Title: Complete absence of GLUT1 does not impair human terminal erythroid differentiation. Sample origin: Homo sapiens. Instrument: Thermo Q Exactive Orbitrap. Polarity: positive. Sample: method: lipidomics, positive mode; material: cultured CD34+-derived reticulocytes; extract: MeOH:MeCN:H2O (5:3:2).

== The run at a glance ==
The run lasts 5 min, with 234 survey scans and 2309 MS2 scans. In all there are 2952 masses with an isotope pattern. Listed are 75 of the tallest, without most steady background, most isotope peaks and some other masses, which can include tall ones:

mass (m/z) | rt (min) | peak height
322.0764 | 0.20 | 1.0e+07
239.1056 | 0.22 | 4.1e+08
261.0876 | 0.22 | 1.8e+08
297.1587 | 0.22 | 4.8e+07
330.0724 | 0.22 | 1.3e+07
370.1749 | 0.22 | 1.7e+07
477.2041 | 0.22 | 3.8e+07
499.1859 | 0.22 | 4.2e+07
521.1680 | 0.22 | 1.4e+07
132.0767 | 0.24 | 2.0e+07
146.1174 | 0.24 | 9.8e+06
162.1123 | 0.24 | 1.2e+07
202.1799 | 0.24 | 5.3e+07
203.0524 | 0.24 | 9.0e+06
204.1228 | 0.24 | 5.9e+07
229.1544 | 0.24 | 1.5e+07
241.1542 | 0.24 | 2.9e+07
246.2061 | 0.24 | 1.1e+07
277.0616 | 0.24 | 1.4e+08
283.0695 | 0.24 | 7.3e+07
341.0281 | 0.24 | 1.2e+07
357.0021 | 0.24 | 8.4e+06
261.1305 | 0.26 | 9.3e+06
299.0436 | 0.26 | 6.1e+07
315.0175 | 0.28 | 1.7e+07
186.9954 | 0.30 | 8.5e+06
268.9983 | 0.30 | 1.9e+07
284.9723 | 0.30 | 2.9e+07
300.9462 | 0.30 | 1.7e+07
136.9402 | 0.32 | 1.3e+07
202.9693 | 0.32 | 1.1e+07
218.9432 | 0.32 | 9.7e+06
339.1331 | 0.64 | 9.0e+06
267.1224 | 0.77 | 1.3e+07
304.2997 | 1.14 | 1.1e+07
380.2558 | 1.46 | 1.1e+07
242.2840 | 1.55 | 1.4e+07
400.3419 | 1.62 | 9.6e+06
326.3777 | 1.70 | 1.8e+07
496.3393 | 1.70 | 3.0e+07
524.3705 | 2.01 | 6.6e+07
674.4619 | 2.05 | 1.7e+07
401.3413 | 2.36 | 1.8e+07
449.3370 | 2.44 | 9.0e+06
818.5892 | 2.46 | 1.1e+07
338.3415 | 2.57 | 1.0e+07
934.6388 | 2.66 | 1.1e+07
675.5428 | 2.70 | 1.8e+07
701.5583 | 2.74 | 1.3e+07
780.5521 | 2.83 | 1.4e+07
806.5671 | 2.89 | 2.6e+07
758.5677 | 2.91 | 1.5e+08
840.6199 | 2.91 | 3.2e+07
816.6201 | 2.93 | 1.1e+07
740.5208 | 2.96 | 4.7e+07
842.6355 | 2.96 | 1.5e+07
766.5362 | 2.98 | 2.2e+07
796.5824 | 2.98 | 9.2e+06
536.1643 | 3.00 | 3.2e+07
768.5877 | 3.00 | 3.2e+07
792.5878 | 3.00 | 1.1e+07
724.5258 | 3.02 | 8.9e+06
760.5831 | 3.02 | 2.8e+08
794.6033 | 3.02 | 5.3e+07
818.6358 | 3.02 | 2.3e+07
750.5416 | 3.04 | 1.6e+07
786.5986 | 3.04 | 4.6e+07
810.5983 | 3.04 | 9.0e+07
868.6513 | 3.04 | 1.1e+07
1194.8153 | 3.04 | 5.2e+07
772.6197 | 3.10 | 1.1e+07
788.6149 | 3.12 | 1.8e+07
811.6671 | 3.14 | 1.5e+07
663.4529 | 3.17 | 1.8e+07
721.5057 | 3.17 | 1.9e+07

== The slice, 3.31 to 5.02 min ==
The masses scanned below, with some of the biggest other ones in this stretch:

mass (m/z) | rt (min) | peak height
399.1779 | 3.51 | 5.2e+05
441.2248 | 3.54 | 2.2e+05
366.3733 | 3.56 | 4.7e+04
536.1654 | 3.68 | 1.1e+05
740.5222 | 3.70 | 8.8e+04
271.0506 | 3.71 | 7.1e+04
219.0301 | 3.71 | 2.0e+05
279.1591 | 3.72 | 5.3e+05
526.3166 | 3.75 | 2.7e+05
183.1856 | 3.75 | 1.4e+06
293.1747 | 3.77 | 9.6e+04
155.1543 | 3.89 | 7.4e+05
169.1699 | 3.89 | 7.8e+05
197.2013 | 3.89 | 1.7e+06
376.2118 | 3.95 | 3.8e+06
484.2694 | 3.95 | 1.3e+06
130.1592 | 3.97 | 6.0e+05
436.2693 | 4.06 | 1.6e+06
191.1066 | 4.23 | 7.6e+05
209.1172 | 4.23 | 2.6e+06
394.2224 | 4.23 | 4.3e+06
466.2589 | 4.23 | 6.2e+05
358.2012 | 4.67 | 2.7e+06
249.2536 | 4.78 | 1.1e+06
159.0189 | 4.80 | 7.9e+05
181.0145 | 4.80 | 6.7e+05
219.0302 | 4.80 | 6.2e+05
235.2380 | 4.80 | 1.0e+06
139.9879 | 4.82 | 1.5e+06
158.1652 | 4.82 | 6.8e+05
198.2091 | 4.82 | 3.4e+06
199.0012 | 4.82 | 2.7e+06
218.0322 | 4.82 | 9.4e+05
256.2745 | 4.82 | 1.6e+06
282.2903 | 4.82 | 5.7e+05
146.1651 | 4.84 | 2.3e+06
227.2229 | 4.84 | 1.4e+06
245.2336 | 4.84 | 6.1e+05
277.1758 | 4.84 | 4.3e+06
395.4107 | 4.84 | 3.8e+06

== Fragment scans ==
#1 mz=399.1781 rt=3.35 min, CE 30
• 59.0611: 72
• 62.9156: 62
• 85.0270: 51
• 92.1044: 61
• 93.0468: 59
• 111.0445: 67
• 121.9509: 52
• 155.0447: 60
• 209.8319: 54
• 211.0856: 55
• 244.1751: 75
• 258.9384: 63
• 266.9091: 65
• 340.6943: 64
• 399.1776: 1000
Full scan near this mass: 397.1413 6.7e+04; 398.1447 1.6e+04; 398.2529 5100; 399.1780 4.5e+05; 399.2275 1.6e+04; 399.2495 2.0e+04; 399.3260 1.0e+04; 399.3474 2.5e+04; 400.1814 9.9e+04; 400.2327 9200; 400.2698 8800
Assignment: The ion is C21H28NaO6+. Another ion of the same compound would help confirm this.

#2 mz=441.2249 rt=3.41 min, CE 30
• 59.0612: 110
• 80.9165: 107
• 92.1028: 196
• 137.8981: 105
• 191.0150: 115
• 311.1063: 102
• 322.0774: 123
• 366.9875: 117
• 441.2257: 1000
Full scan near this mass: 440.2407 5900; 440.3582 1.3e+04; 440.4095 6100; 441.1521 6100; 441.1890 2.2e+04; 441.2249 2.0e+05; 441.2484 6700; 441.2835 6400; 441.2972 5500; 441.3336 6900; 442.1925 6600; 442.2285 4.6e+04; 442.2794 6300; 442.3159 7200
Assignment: The ion is C24H34NaO6+. Another ion of the same compound would help confirm this.

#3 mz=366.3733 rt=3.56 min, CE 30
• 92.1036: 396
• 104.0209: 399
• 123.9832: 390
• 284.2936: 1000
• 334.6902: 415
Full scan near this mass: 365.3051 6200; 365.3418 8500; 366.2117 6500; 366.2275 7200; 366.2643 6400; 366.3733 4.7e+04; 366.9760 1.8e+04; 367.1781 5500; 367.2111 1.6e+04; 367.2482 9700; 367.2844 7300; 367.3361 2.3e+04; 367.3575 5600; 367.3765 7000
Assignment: Best ion formula, uncertain: C24H48NO+. This scan alone may not settle the call. Much of the strong signal is not assigned to this ion.

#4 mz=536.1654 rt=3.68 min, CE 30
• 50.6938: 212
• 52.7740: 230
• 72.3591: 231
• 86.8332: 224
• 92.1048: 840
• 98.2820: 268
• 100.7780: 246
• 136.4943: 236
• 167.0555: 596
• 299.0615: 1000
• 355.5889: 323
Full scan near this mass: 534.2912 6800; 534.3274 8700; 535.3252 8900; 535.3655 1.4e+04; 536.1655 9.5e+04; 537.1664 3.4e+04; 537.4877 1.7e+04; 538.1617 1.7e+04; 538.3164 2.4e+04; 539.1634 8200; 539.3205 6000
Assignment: Likely siloxane background ion. This scan alone may not settle the call.

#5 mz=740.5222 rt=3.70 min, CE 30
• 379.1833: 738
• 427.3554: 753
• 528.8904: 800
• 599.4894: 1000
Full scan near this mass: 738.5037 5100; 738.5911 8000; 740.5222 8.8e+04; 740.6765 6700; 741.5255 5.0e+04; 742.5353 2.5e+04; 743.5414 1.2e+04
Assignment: The ion is C41H75NO8P+. This scan alone may not settle the call.

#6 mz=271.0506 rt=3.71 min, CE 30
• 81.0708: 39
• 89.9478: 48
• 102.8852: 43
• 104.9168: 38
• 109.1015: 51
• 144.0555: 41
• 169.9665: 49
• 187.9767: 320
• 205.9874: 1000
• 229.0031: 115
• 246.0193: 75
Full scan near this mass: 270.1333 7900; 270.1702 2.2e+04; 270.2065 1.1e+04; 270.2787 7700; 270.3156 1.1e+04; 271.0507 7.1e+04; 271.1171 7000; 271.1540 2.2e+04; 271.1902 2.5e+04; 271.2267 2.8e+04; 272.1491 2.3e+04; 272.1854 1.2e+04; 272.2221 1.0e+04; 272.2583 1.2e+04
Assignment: Likely inorganic or metal-containing ion. The spectrum may be mixed.

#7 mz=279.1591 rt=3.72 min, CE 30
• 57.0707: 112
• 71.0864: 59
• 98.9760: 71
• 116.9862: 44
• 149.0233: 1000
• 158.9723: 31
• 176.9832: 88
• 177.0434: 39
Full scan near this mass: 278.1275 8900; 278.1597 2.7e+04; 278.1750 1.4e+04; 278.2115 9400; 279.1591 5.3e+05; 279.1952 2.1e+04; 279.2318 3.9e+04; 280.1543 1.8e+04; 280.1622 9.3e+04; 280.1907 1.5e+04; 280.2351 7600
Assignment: Tentatively MEHP, CCCCC(CC)COC(=O)c1ccccc1C(=O)O (C16H22O4, [M+H]+). Class: Benzene and substituted derivatives.
Peak formulas, by exact mass:
- 149.0233 C8H5O3+
- 71.0864 C5H11+
- 57.0707 C4H9+
Chance of each structure for C16H22O4 [M+H]+:
- MEHP, CCCCC(CC)COC(=O)c1ccccc1C(=O)O 0.55
- Dibutyl phthalate, CCCCOC(=O)c1ccccc1C(=O)OCCCC 0.08
- Octyl hydrogen phthalate, CCCCCCCCOC(=O)c1ccccc1C(=O)O 0.06
- Diisobutyl phthalate, CC(C)COC(=O)c1ccccc1C(=O)OCC(C)C 0.04
- other 0.27

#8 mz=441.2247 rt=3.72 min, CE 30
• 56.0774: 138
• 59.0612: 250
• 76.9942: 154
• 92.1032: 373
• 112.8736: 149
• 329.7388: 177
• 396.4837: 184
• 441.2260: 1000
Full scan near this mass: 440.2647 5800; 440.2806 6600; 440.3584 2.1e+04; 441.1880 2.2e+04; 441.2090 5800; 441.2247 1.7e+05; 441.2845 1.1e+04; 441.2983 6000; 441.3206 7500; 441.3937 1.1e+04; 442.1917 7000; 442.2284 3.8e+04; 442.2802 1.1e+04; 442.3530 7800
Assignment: The ion is C24H34NaO6+. Another ion of the same compound would help confirm this. Much of the strong signal is not assigned to this ion.

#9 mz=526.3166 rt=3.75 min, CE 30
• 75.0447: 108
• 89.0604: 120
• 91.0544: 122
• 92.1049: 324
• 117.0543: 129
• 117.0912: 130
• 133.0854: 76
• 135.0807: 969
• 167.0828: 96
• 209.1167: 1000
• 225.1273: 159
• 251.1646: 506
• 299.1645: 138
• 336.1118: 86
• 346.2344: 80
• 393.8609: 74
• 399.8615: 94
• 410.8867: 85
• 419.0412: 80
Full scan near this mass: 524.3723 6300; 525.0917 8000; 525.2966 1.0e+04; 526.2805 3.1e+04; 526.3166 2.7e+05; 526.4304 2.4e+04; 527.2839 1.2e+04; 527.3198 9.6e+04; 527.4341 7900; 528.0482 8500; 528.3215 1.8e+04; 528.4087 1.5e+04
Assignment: Likely formula C31H40O6 ([M+NH4]+, ion C31H44NO6+). Class: Benzene and substituted derivatives.
Peak formulas, by exact mass:
- 299.1645 C19H23O3+
- 251.1646 C15H23O3+
- 225.1273 C16H17O+
- 135.0807 C9H11O+
- 117.0912 C6H13O2+
- 117.0543 C5H9O3+
- 91.0544 C7H7+
- 75.0447 C3H7O2+
Chance of each structure for C31H40O6 [M+NH4]+:
- CC(C)OCC(O)COc1ccc(C(C)(C)c2ccc(OCC(O)COCc3ccccc3)cc2)cc1 (in silico) 0.21
- other 0.79

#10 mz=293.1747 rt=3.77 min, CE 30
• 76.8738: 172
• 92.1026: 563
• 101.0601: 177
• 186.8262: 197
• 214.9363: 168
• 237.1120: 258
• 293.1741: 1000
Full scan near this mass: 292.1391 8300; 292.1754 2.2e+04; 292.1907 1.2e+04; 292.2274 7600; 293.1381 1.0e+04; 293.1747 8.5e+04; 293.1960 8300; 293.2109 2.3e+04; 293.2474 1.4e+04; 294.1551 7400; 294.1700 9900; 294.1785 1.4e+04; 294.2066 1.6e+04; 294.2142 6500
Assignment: Best ion formula, uncertain: C17H25O4+. This scan alone may not settle the call.

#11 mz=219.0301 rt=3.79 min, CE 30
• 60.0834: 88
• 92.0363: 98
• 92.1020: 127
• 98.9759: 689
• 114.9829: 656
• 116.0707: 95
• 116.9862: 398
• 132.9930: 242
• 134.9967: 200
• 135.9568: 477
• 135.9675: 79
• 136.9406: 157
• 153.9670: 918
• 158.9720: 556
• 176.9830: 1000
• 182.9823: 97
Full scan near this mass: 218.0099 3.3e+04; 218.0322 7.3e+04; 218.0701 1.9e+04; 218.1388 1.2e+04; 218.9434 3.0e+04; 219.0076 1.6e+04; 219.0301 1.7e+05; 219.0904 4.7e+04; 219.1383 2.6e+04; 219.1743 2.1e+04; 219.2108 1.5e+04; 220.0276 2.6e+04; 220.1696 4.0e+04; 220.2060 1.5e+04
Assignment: Likely inorganic or metal-containing ion. The spectrum may be mixed.

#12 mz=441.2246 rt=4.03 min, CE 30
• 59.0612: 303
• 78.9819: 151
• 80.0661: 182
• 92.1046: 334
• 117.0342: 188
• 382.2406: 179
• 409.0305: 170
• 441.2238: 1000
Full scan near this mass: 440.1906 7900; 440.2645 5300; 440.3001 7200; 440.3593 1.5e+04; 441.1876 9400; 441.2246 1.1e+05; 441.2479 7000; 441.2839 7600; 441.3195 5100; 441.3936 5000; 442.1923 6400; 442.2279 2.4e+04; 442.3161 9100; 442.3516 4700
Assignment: The ion is C24H34NaO6+. Another ion of the same compound would help confirm this. Much of the strong signal is not assigned to this ion.

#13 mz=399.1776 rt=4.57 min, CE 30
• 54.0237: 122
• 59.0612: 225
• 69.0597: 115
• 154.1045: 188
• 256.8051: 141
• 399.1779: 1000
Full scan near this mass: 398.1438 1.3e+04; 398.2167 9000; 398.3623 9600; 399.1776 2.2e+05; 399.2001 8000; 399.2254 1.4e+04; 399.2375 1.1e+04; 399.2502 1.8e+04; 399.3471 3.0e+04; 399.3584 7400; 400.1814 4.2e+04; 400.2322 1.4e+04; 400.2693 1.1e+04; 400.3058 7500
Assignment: The ion is C21H28NaO6+. Another ion of the same compound would help confirm this.

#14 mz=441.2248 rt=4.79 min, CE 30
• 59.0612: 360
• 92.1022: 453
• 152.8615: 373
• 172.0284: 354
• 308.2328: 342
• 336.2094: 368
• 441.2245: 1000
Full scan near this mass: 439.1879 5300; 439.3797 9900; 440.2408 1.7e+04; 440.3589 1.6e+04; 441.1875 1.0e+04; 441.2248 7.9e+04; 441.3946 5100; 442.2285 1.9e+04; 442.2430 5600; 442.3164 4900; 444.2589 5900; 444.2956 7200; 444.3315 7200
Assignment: The ion is C24H34NaO6+. Another ion of the same compound would help confirm this.

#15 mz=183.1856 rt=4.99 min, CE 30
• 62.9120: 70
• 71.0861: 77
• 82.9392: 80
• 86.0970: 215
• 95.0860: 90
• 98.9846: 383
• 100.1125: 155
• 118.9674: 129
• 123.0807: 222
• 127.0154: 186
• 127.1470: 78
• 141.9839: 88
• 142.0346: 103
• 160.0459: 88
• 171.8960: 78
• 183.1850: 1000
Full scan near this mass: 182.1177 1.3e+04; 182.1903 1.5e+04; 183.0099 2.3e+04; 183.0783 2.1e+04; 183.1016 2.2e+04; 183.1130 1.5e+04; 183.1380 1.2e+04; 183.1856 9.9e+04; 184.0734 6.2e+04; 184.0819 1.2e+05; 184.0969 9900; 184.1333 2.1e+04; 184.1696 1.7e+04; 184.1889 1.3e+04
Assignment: Best ion formula, uncertain: C11H23N2+. The spectrum may be mixed.

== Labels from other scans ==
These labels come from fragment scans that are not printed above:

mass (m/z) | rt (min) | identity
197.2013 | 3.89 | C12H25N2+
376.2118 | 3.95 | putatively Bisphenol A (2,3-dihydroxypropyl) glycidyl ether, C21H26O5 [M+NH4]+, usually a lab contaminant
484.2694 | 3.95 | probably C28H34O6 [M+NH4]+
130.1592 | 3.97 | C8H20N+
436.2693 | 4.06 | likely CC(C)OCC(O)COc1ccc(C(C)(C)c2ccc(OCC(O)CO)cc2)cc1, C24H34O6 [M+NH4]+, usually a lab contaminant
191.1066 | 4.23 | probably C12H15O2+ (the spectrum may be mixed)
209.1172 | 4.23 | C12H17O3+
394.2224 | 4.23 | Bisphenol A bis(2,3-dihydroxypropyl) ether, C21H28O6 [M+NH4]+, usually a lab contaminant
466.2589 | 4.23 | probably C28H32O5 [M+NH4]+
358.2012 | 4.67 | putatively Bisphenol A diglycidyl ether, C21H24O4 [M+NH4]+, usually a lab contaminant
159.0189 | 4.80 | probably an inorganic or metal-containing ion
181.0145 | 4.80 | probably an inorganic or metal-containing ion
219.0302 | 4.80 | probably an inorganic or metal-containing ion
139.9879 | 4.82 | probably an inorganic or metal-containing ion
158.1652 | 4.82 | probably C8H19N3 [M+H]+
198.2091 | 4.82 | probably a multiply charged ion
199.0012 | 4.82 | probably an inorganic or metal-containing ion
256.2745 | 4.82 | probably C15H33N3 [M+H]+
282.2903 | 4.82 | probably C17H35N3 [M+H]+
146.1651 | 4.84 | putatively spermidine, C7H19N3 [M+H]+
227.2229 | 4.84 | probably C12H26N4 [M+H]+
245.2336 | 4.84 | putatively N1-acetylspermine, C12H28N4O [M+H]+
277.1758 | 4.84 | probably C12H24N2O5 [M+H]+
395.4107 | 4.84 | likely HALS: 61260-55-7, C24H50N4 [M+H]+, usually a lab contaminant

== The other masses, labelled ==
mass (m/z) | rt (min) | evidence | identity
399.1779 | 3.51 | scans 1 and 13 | probably C21H28NaO6+
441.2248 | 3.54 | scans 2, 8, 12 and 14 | probably C24H34NaO6+
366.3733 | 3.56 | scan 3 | tentatively C24H48NO+ (the spectrum may be mixed)
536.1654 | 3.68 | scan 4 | probably a siloxane background ion
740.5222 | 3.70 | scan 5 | probably C41H75NO8P+
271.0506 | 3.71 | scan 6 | probably an inorganic or metal-containing ion
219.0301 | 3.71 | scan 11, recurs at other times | probably an inorganic or metal-containing ion (perhaps background, or a peak's tail)
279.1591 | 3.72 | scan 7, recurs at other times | tentatively MEHP, C16H22O4 [M+H]+, usually a lab contaminant (perhaps background, or a peak's tail)
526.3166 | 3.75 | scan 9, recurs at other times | probably C31H40O6 [M+NH4]+ (perhaps background, or a peak's tail)
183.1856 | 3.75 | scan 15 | tentatively C11H23N2+ (the spectrum may be mixed)
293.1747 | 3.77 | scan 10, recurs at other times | tentatively C17H25O4+ (perhaps background, or a peak's tail)
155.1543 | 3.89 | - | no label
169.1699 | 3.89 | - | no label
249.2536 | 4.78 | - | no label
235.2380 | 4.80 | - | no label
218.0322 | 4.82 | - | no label